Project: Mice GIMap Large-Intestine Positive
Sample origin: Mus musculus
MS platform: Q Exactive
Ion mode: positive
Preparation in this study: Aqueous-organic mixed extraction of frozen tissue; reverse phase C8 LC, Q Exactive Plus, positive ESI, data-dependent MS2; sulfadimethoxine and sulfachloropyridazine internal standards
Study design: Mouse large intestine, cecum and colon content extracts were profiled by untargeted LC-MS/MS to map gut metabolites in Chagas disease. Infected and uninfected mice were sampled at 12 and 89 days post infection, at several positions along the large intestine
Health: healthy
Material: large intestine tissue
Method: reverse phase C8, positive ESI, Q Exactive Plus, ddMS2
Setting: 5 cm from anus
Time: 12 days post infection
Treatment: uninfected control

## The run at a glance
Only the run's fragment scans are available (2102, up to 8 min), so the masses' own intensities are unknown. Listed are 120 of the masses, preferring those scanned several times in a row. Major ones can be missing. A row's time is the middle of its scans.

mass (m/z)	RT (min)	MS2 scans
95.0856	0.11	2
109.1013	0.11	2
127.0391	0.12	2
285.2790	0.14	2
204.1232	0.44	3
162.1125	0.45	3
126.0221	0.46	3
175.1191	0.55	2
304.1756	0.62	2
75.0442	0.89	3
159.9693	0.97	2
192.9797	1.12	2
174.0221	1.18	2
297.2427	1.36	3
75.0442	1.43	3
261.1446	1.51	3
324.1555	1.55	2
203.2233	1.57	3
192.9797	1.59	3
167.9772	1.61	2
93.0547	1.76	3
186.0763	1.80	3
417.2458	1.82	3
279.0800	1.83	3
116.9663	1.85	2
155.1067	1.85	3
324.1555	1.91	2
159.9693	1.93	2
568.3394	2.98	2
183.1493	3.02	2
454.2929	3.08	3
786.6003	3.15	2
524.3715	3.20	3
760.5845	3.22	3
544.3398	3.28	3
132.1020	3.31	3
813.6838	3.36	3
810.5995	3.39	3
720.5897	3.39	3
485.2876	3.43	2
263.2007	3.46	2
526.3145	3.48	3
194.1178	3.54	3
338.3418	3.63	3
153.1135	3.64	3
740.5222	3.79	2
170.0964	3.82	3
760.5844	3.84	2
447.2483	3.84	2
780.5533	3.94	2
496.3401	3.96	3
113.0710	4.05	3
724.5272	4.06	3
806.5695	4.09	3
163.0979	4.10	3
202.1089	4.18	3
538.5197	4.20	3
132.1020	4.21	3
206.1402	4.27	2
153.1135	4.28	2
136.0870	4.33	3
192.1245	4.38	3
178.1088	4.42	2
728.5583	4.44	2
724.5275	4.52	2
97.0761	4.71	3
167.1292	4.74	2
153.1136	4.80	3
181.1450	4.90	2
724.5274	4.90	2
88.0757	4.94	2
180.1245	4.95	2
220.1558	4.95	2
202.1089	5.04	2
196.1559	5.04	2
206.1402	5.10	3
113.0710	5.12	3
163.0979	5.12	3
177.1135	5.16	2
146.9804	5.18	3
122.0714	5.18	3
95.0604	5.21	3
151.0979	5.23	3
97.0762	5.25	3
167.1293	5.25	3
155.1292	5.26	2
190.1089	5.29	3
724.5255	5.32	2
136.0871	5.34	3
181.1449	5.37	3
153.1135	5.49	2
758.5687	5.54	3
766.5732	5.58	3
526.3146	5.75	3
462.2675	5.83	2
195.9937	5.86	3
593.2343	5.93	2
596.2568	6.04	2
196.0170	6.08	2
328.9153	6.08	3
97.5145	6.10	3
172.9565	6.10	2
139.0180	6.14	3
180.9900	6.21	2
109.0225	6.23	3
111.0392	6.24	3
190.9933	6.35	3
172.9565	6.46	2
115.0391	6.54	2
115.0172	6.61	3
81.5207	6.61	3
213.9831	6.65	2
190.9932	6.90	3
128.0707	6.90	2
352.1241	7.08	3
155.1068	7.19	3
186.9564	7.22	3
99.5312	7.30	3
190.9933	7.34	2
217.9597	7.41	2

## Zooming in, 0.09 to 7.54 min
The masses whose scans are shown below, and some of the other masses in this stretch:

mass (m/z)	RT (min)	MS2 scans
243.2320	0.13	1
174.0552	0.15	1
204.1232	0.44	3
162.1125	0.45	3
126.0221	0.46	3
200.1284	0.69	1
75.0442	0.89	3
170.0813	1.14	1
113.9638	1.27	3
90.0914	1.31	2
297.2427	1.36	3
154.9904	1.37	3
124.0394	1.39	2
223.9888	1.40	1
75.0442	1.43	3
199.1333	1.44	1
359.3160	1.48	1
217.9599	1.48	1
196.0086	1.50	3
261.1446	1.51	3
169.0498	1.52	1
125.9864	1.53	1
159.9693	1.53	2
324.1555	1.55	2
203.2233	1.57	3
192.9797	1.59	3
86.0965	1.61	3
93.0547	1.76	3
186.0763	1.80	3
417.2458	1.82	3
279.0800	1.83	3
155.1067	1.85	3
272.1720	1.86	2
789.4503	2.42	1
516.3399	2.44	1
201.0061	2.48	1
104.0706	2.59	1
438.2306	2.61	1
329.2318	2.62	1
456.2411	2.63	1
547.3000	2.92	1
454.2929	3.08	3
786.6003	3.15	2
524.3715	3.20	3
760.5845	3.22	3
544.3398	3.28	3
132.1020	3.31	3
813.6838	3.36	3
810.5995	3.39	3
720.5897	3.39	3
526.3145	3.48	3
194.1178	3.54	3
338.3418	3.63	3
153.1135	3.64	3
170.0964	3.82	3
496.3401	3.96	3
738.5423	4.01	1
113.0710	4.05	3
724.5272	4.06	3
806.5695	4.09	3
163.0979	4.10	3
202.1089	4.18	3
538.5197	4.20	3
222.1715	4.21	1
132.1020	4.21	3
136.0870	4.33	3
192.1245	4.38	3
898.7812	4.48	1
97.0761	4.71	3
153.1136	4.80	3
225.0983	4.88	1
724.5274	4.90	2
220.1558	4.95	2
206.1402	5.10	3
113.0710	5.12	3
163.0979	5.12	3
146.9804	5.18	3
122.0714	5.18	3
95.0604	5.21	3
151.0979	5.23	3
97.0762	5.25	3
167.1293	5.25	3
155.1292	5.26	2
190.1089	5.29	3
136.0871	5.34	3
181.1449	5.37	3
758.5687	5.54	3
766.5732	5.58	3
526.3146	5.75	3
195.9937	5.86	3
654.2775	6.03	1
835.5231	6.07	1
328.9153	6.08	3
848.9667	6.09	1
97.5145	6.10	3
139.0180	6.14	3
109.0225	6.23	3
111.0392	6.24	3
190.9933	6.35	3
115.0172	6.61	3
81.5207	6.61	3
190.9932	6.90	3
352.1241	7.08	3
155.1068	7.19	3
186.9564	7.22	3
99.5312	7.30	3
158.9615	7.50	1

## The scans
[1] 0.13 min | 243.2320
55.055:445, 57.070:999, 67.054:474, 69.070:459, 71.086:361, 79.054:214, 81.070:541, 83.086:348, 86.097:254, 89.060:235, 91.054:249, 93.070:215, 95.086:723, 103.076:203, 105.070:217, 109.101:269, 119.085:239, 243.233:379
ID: Formula C15H30O2 ([M+H]+), rings plus double bonds: 1. No structure assigned.
Peak assignments: 55.055 C4H7+ | 57.070 C4H9+ | 67.054 C5H7+ | 69.070 C5H9+ | 71.086 C5H11+ | 79.054 C6H7+ | 81.070 C6H9+ | 83.086 C6H11+ | 93.070 C7H9+ | 95.086 C7H11+ | 103.076 C5H11O2+ | 109.101 C8H13+ | 243.233 precursor

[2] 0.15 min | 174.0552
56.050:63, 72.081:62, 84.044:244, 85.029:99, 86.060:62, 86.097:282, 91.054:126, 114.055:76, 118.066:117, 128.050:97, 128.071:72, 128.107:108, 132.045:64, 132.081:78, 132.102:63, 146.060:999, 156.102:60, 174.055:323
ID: The ion is C10H8NO2+. Estimated probability 0.99.
Peak assignments: 85.029 C4H5O2+ | 91.054 C7H7+ | 118.066 C8H8N+ | 128.050 C9H6N+ | 132.045 C8H6NO+ | 146.060 C9H8NO+ | 174.055 precursor

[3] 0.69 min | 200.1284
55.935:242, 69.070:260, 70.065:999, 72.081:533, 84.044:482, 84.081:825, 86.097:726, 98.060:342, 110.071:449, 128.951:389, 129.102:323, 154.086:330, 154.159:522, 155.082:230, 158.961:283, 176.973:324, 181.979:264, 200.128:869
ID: The ion is C10H18NO3+. Estimated probability 0.98.
Peak assignments: 69.070 C5H9+ | 70.065 C4H8N+ | 72.081 C4H10N+ | 84.044 C4H6NO+ | 84.081 C5H10N+ | 86.097 C5H12N+ | 98.060 C5H8NO+ | 154.086 C8H12NO2+ | 200.128 precursor

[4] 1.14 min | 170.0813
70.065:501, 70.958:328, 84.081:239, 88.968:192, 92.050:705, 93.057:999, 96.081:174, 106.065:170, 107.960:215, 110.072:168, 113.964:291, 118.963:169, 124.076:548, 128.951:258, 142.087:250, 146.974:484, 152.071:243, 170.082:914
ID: The ion is C8H12NO3+. Estimated probability 0.98.
Peak assignments: 70.065 C4H8N+ | 84.081 C5H10N+ | 92.050 C6H6N+ | 93.057 C6H7N+• | 96.081 C6H10N+ | 106.065 C7H8N+ | 124.076 C7H10NO+ | 142.087 C7H12NO2+ | 152.071 C8H10NO2+ | 170.082 precursor

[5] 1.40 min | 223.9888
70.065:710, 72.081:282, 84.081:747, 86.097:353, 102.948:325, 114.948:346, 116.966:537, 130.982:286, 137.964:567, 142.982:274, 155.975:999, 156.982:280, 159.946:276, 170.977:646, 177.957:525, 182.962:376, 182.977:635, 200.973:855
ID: Reads as inorganic or metal-containing ion. Estimated probability 0.80.

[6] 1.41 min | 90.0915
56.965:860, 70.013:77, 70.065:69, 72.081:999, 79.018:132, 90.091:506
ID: [M+H]+ of C4H11NO; a weak lead is Dimethylethanolamine, CN(C)CCO or something close to it. Estimated probability 0.51. Likely class: Organonitrogen compounds.
Peak assignments: 72.081 C4H10N+ | 90.091 precursor
Ranked candidates for C4H11NO [M+H]+: Dimethylethanolamine, CN(C)CCO (0.49) | other (0.51)

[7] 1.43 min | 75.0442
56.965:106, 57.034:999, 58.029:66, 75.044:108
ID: Likely formula C3H6O2 ([M+H]+, ion C3H7O2+). Estimated probability 0.98.
Peak assignments: 57.034 C3H5O+ | 75.044 precursor
Ranked candidates: propionate, CCC(=O)O as [M+H]+ (0.21) | Reuterin, O=CCCO as [M+H]+ (0.13) | Hydroxyacetone, CC(=O)CO as [M+H]+ (0.11) | Glycerol, OCC(O)CO as [M+H-H2O]+ (0.05) | other (0.50)

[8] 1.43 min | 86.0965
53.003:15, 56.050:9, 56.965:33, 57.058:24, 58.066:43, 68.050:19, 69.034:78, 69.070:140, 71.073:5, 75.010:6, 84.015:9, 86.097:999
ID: Likely formula C5H11N ([M+H]+, ion C5H12N+). Estimated probability 0.80.
Peak assignments: 56.050 C3H6N+ | 58.066 C3H8N+ | 69.070 C5H9+ | 86.097 precursor

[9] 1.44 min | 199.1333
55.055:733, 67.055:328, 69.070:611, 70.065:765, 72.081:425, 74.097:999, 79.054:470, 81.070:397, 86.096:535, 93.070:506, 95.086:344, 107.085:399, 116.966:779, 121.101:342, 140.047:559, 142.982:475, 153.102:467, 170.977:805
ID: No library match. No confident formula. Small ions: 153.102 C8H13N2O+, 121.101 C9H13+, 107.085 C8H11+, 95.086 C7H11+, 93.070 C7H9+, 81.070 C6H9+, 79.054 C6H7+, 74.097 C4H12N+, 69.070 C5H9+, 67.055 C5H7+, 55.055 C4H7+.

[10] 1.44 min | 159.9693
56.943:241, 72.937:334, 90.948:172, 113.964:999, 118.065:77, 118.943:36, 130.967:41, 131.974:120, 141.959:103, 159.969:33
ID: Reads as inorganic or metal-containing ion. Estimated probability 0.80.

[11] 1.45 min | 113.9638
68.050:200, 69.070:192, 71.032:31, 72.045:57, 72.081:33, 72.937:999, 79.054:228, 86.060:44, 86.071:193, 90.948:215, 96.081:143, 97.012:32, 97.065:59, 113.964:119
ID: Reads as iron adduct ion (FeC2H4NO+). Estimated probability 0.97.

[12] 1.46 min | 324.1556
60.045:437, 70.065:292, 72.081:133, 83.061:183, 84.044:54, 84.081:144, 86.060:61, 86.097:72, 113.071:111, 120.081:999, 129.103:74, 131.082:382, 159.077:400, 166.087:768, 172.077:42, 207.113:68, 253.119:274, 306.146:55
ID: Likely Ala-Ser-Phe, CC(N)C(=O)NC(CO)C(=O)NC(Cc1ccccc1)C(=O)O or a close isomer (C15H21N3O5, [M+H]+). Estimated probability 0.77. Likely class: Polypeptides.
Peak assignments: 60.045 C2H6NO+ | 70.065 C4H8N+ | 72.081 C4H10N+ | 83.061 C4H7N2+ | 84.044 C4H6NO+ | 84.081 C5H10N+ | 86.060 C4H8NO+ | 86.097 C5H12N+ | 113.071 C5H9N2O+ | 120.081 C8H10N+ | 129.103 C6H13N2O+ | 131.082 C5H11N2O2+ | 159.077 C6H11N2O3+ | 166.087 C9H12NO2+ | 172.077 C11H10NO+ | 207.113 C11H15N2O2+ | 253.119 C12H17N2O4+ | 306.146 C15H20N3O4+

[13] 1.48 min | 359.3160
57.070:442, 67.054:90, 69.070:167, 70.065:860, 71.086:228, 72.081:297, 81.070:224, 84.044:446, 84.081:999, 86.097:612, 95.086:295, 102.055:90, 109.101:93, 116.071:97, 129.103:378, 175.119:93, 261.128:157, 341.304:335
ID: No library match. No confident formula. Small ions: 129.103 C6H13N2O+, 116.071 C5H10NO2+, 109.101 C8H13+, 102.055 C4H8NO2+, 95.086 C7H11+, 86.097 C5H12N+, 84.081 C5H10N+, 84.044 C4H6NO+, 81.070 C6H9+, 72.081 C4H10N+, 71.086 C5H11+, 70.065 C4H8N+, 69.070 C5H9+, 67.054 C5H7+, 57.070 C4H9+.

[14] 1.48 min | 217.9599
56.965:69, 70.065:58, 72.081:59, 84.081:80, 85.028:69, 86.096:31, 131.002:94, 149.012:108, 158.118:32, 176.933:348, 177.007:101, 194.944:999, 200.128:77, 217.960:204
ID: Reads as salt cluster ion (C4H7NO3NaK2+). Estimated probability 0.97.

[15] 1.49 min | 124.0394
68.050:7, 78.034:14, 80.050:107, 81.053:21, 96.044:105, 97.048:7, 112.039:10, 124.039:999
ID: Likely nicotinic acid, O=C(O)c1cccnc1 or a close isomer (C6H5NO2, [M+H]+). Estimated probability 0.74. Likely class: Pyridines and derivatives.
Peak assignments: 68.050 C4H6N+ | 78.034 C5H4N+ | 80.050 C5H6N+ | 96.044 C5H6NO+ | 124.039 precursor
Ranked candidates for C6H5NO2 [M+H]+: nicotinic acid, O=C(O)c1cccnc1 (0.38) | Isonicotinic acid, O=C(O)c1ccncc1 (0.07) | 1,4-dihydrofuro[3,4-b]pyrrol-6-one, O=C1OCc2cc[nH]c21 (0.03) | other (0.52)

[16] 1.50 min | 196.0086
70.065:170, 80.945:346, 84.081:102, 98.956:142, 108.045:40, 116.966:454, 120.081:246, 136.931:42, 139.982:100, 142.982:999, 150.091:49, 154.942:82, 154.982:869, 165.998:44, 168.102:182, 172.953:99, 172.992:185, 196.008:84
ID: Reads as metal adduct ion. Estimated probability 0.66.

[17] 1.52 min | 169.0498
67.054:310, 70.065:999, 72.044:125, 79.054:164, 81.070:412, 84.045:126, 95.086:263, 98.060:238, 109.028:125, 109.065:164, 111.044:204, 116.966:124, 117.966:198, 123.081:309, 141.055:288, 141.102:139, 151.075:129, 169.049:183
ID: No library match. No confident formula. Neutral losses: CO to 141.055, C2H4O2 to 109.028. Small ions: 141.055 C7H9O3+, 111.044 C6H7O2+, 109.065 C7H9O+, 109.028 C6H5O2+, 81.070 C6H9+, 79.054 C6H7+, 67.054 C5H7+.

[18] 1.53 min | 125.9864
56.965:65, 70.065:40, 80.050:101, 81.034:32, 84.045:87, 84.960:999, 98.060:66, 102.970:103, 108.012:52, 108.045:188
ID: Reads as calcium adduct ion (CaC3H4NO2+). Estimated probability 0.65.

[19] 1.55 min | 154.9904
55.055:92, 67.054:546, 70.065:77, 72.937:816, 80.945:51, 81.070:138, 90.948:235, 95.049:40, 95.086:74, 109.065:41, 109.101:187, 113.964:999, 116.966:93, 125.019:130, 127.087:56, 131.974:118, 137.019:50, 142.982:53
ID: Reads as iron adduct ion (FeC4H7N2O+). Estimated probability 0.91.

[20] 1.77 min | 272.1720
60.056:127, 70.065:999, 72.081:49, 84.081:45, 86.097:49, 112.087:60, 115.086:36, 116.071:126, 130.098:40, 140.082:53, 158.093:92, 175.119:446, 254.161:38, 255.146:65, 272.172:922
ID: Likely formula C11H21N5O3 ([M+H]+, ion C11H22N5O3+). Estimated probability 0.97. Likely class: Carboxylic acids and derivatives.
Peak assignments: 70.065 C4H8N+ | 72.081 C4H10N+ | 84.081 C5H10N+ | 86.097 C5H12N+ | 112.087 C5H10N3+ | 116.071 C5H10NO2+ | 130.098 C5H12N3O+ | 140.082 C6H10N3O+ | 158.093 C6H12N3O2+ | 175.119 C6H15N4O2+ | 255.146 C11H19N4O3+ | 272.172 precursor
Ranked candidates for C11H21N5O3 [M+H]+: NC(N)=NCCCC(N)C(=O)N1CCCC1C(=O)O (0.40) | Prolylarginine, N=C(N)NCCCC(NC(=O)C1CCCN1)C(=O)O (0.07) | other (0.53)

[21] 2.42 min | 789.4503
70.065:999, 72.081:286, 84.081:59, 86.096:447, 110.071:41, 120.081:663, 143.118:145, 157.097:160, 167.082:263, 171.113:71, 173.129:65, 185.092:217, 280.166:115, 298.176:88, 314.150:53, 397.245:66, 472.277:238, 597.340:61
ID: Likely formula C38H60N8O10 ([M+H]+, ion C38H61N8O10+). Estimated probability 0.96. Likely class: Polypeptides.
Peak assignments: 70.065 C4H8N+ | 72.081 C4H10N+ | 84.081 C5H10N+ | 86.096 C5H12N+ | 110.071 C5H8N3+ | 120.081 C8H10N+ | 143.118 C7H15N2O+ | 157.097 C7H13N2O2+ | 167.082 C8H11N2O2+ | 171.113 C8H15N2O2+ | 173.129 C8H17N2O2+ | 185.092 C8H13N2O3+ | 280.166 C14H22N3O3+ | 298.176 C14H24N3O4+ | 314.150 C17H20N3O3+ | 472.277 C21H38N5O7+

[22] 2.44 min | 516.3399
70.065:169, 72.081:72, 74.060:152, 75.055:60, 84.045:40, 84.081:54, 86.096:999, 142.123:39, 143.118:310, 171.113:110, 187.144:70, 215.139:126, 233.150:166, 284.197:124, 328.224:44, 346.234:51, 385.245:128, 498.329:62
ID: Likely formula C24H45N5O7 ([M+H]+, ion C24H46N5O7+). Estimated probability 1.00. Likely class: Carboxylic acids and derivatives.
Peak assignments: 70.065 C4H8N+ | 72.081 C4H10N+ | 74.060 C3H8NO+ | 75.055 C2H7N2O+ | 84.081 C5H10N+ | 86.096 C5H12N+ | 143.118 C7H15N2O+ | 171.113 C8H15N2O2+ | 187.144 C9H19N2O2+ | 215.139 C10H19N2O3+ | 233.150 C10H21N2O4+ | 284.197 C14H26N3O3+ | 328.224 C16H30N3O4+ | 346.234 C16H32N3O5+ | 385.245 C18H33N4O5+ | 498.329 C24H44N5O6+

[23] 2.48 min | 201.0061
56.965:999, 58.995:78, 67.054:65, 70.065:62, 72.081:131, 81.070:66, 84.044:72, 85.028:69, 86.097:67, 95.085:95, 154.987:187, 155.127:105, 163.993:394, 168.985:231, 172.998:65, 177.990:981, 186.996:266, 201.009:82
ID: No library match. No confident formula. Small ions: 85.028 C4H5O2+, 84.044 C4H6NO+.

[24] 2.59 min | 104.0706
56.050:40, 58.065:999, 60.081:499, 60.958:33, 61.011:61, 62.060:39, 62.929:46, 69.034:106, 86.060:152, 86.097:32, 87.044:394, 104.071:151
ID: Likely formula C4H9NO2 ([M+H]+, ion C4H10NO2+). Estimated probability 0.87.
Peak assignments: 58.065 C3H8N+ | 60.081 C3H10N+ | 69.034 C4H5O+ | 86.060 C4H8NO+ | 87.044 C4H7O2+ | 104.071 precursor

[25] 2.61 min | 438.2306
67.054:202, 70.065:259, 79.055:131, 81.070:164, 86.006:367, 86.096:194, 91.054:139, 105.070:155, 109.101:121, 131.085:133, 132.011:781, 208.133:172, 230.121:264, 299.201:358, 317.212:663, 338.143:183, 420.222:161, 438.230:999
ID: The ion is C23H36NO5S+. Estimated probability 0.96.
Peak assignments: 67.054 C5H7+ | 70.065 C4H8N+ | 79.055 C6H7+ | 81.070 C6H9+ | 86.006 C3H4NS+ | 86.096 C5H12N+ | 91.054 C7H7+ | 105.070 C8H9+ | 109.101 C8H13+ | 131.085 C10H11+ | 132.011 C4H6NO2S+ | 208.133 C12H18NO2+ | 230.121 C11H20NO2S+ | 299.201 C20H27O2+ | 317.212 C20H29O3+ | 338.143 C17H24NO4S+ | 420.222 C23H34NO4S+ | 438.230 precursor
Ranked candidates for C23H37NO6S [M+H-H2O]+: Lipoxin E4, CCCCCC(O)C=CC=CC=CC=CC(SCC(N)C(=O)O)C(O)CCCC(=O)O (0.05) | CCCCCC(O)C=CC1C(SCC(N)C(=O)O)CC(=O)C1CC=CCCCC(=O)O (in silico) (0.05) | other (0.90)

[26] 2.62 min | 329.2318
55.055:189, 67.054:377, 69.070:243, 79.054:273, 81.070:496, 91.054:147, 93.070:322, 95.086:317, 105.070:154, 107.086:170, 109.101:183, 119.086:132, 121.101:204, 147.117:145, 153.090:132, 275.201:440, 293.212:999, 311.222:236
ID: The ion is C18H33O5+. Estimated probability 1.00. Likely class: Fatty Acyls.
Peak assignments: 55.055 C4H7+ | 67.054 C5H7+ | 69.070 C5H9+ | 79.054 C6H7+ | 81.070 C6H9+ | 91.054 C7H7+ | 93.070 C7H9+ | 95.086 C7H11+ | 105.070 C8H9+ | 107.086 C8H11+ | 109.101 C8H13+ | 119.086 C9H11+ | 121.101 C9H13+ | 147.117 C11H15+ | 275.201 C18H27O2+ | 293.212 C18H29O3+ | 311.222 C18H31O4+

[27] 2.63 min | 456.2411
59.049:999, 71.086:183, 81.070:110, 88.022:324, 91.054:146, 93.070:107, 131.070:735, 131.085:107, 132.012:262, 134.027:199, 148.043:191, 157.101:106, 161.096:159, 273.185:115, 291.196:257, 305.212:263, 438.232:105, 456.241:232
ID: The ion is C23H38NO6S+. Estimated probability 0.99.
Peak assignments: 59.049 C3H7O+ | 71.086 C5H11+ | 81.070 C6H9+ | 88.022 C3H6NS+ | 91.054 C7H7+ | 93.070 C7H9+ | 131.070 C6H11O3+ | 131.085 C10H11+ | 132.012 C4H6NO2S+ | 134.027 C4H8NO2S+ | 148.043 C5H10NO2S+ | 157.101 C12H13+ | 161.096 C11H13O+ | 273.185 C18H25O2+ | 291.196 C18H27O3+ | 305.212 C19H29O3+ | 438.232 C23H36NO5S+ | 456.241 precursor

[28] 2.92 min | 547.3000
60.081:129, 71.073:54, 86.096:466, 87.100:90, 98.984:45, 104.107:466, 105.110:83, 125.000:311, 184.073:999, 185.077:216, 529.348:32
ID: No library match. Tentative formulas, best first: C27H44N2NaO8+ 0.11. Small ions: 104.107 C5H14NO+, 86.096 C5H12N+, 60.081 C3H10N+.

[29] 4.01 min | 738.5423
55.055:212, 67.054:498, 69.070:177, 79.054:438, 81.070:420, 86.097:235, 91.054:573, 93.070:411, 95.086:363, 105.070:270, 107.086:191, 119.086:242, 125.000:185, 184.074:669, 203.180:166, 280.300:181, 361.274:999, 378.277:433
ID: Tentative composition C42H77NO7P+. Estimated probability 0.72. Likely class: Glycerophospholipids.
Peak assignments: 55.055 C4H7+ | 67.054 C5H7+ | 69.070 C5H9+ | 79.054 C6H7+ | 81.070 C6H9+ | 86.097 C5H12N+ | 91.054 C7H7+ | 93.070 C7H9+ | 95.086 C7H11+ | 105.070 C8H9+ | 107.086 C8H11+ | 119.086 C9H11+ | 125.000 C2H6O4P+ | 184.074 C5H15NO4P+ | 203.180 C15H23+ | 280.300 C19H38N+ | 361.274 C23H37O3+ | 378.277 C19H41NO4P+

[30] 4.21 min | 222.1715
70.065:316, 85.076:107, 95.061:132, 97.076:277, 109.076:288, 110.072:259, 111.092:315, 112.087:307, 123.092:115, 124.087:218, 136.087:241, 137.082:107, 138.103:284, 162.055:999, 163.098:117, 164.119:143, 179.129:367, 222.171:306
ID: Likely formula C11H19N5 ([M+H]+, ion C11H20N5+). Estimated probability 0.83.
Peak assignments: 70.065 C4H8N+ | 85.076 C4H9N2+ | 95.061 C5H7N2+ | 97.076 C5H9N2+ | 109.076 C6H9N2+ | 110.072 C5H8N3+ | 111.092 C6H11N2+ | 112.087 C5H10N3+ | 123.092 C7H11N2+ | 124.087 C6H10N3+ | 136.087 C7H10N3+ | 137.082 C6H9N4+ | 138.103 C7H12N3+ | 163.098 C8H11N4+ | 164.119 C9H14N3+ | 179.129 C9H15N4+ | 222.171 precursor

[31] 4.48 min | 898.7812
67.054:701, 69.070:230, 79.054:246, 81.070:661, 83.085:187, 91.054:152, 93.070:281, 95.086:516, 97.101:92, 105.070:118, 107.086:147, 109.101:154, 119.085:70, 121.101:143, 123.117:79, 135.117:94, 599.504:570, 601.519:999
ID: Tentative composition C55H105NNaO6+. Another ion of the same compound would help confirm this. Estimated probability 0.70.
Peak assignments: 67.054 C5H7+ | 69.070 C5H9+ | 79.054 C6H7+ | 81.070 C6H9+ | 83.085 C6H11+ | 91.054 C7H7+ | 93.070 C7H9+ | 95.086 C7H11+ | 97.101 C7H13+ | 105.070 C8H9+ | 107.086 C8H11+ | 109.101 C8H13+ | 119.085 C9H11+ | 121.101 C9H13+ | 123.117 C9H15+ | 135.117 C10H15+ | 599.504 C37H68NaO4+

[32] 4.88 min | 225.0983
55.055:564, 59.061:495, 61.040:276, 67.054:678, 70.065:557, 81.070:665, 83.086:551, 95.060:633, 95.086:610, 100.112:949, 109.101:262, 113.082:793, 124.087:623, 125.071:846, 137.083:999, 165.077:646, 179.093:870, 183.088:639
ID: Tentative composition C9H13N4O3+. Estimated probability 0.71.
Peak assignments: 55.055 C4H7+ | 59.061 C2H7N2+ | 67.054 C5H7+ | 70.065 C4H8N+ | 81.070 C6H9+ | 83.086 C6H11+ | 95.060 C5H7N2+ | 95.086 C7H11+ | 113.082 C4H9N4+ | 124.087 C6H10N3+ | 125.071 C6H9N2O+ | 137.083 C6H9N4+ | 165.077 C7H9N4O+ | 179.093 C8H11N4O+ | 183.088 C7H11N4O2+

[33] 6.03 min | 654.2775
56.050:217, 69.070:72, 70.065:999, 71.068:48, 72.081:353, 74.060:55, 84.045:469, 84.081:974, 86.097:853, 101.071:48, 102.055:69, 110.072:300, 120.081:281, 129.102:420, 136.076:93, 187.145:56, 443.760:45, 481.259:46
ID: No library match. Tentative formulas, best first: C32H40N5O10+ 0.13. Small ions: 136.076 C8H10NO+, 129.102 C6H13N2O+, 120.081 C8H10N+, 110.072 C5H8N3+, 102.055 C4H8NO2+, 86.097 C5H12N+, 84.081 C5H10N+, 84.045 C4H6NO+, 74.060 C3H8NO+, 72.081 C4H10N+, 70.065 C4H8N+, 69.070 C5H9+, 56.050 C3H6N+.

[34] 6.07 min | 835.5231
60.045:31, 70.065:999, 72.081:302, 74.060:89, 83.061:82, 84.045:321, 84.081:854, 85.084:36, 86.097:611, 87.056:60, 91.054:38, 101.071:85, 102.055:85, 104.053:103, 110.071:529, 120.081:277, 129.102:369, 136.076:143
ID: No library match. No confident formula. Small ions: 136.076 C8H10NO+, 129.102 C6H13N2O+, 120.081 C8H10N+, 110.071 C5H8N3+, 102.055 C4H8NO2+, 101.071 C4H9N2O+, 87.056 C3H7N2O+, 86.097 C5H12N+, 84.081 C5H10N+, 84.045 C4H6NO+, 83.061 C4H7N2+, 74.060 C3H8NO+, 72.081 C4H10N+, 70.065 C4H8N+.

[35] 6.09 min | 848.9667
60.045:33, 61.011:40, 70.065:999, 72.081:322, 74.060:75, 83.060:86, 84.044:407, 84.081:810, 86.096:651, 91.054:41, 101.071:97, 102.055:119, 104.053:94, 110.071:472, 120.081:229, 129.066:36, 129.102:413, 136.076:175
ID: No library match. No confident formula. Small ions: 136.076 C8H10NO+, 129.102 C6H13N2O+, 120.081 C8H10N+, 110.071 C5H8N3+, 102.055 C4H8NO2+, 101.071 C4H9N2O+, 86.096 C5H12N+, 84.081 C5H10N+, 84.044 C4H6NO+, 83.060 C4H7N2+, 74.060 C3H8NO+, 72.081 C4H10N+, 70.065 C4H8N+.

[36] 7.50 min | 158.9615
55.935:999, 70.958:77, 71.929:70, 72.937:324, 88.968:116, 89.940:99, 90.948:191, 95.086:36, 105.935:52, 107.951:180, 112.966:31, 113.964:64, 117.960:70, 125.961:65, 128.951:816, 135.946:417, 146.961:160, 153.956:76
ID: Reads as salt cluster ion. Estimated probability 0.80.

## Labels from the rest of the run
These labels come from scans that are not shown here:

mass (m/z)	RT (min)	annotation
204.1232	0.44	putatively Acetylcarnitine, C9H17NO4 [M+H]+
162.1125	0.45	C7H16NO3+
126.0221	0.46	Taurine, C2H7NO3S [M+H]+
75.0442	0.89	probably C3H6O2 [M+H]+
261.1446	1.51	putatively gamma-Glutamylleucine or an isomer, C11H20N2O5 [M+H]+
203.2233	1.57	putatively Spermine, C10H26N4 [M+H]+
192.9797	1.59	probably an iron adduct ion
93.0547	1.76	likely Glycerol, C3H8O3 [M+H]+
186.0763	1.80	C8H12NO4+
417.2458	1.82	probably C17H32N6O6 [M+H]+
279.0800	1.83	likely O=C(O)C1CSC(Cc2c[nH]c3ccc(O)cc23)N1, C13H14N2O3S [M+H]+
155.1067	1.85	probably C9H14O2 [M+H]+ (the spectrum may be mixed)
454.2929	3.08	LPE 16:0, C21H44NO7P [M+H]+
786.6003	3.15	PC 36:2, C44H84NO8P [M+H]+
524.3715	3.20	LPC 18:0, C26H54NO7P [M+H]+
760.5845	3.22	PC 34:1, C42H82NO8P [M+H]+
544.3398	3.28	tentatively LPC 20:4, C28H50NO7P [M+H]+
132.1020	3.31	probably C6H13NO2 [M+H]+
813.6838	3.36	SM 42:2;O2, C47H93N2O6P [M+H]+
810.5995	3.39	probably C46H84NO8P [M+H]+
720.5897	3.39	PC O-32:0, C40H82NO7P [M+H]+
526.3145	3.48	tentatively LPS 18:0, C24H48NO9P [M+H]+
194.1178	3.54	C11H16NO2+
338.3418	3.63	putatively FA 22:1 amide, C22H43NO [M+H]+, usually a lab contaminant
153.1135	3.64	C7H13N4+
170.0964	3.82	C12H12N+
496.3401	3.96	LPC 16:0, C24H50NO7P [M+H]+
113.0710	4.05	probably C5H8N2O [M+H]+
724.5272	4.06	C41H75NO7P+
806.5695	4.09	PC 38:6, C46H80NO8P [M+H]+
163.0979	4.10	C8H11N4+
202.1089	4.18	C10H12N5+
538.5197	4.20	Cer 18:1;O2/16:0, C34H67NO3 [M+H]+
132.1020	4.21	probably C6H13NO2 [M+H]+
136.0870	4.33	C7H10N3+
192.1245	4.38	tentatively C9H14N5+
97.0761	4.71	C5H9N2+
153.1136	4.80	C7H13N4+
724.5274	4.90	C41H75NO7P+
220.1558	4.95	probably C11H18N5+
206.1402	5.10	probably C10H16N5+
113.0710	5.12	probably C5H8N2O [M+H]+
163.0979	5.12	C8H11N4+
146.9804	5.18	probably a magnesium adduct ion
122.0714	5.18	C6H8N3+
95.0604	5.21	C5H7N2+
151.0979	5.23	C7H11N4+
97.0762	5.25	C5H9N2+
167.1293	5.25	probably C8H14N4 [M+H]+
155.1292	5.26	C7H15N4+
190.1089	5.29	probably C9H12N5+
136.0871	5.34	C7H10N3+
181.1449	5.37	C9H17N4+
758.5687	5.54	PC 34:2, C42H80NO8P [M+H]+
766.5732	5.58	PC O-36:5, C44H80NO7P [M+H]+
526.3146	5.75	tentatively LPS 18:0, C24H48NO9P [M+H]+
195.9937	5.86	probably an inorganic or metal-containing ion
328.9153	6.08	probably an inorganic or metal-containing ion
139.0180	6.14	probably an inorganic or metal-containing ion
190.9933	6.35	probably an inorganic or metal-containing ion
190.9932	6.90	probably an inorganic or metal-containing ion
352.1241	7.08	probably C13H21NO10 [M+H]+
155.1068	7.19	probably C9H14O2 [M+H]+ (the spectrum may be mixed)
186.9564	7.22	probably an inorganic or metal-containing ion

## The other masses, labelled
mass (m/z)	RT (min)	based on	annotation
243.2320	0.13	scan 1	probably C15H30O2 [M+H]+
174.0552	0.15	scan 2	C10H8NO2+
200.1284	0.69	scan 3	C10H18NO3+
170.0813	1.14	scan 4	C8H12NO3+
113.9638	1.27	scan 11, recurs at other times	probably an iron adduct ion (perhaps background, or a peak's tail)
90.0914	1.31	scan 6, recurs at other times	tentatively Dimethylethanolamine or an isomer, C4H11NO [M+H]+ (perhaps background, or a peak's tail)
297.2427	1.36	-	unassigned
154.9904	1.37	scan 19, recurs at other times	probably an iron adduct ion (perhaps background, or a peak's tail)
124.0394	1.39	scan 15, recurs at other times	likely nicotinic acid or an isomer, C6H5NO2 [M+H]+ (perhaps background, or a peak's tail)
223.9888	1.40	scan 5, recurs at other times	probably an inorganic or metal-containing ion (perhaps background, or a peak's tail)
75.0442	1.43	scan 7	probably C3H6O2 [M+H]+
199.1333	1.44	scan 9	unassigned
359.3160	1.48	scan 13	unassigned
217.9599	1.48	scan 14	probably a salt cluster ion
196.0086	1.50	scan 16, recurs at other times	probably a metal adduct ion (perhaps background, or a peak's tail)
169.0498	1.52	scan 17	unassigned
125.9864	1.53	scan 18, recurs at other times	probably a calcium adduct ion (perhaps background, or a peak's tail)
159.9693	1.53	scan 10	probably an inorganic or metal-containing ion
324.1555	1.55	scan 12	likely Ala-Ser-Phe or an isomer, C15H21N3O5 [M+H]+
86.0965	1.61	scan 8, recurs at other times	probably C5H11N [M+H]+ (perhaps background, or a peak's tail)
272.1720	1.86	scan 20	probably C11H21N5O3 [M+H]+
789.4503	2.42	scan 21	probably C38H60N8O10 [M+H]+
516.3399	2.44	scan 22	probably C24H45N5O7 [M+H]+
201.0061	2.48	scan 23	unassigned
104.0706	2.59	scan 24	probably C4H9NO2 [M+H]+
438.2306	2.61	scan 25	C23H36NO5S+
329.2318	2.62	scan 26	C18H33O5+
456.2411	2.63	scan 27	C23H38NO6S+
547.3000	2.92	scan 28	unassigned
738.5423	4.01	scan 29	tentatively C42H77NO7P+
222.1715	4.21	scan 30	probably C11H19N5 [M+H]+
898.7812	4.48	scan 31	tentatively C55H105NNaO6+
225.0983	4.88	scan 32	tentatively C9H13N4O3+
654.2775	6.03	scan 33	unassigned
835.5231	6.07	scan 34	unassigned
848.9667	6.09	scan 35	unassigned
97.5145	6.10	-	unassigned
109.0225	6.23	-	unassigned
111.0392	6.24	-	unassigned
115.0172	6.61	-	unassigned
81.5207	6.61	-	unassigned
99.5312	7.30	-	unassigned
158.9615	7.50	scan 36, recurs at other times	probably a salt cluster ion (perhaps background, or a peak's tail)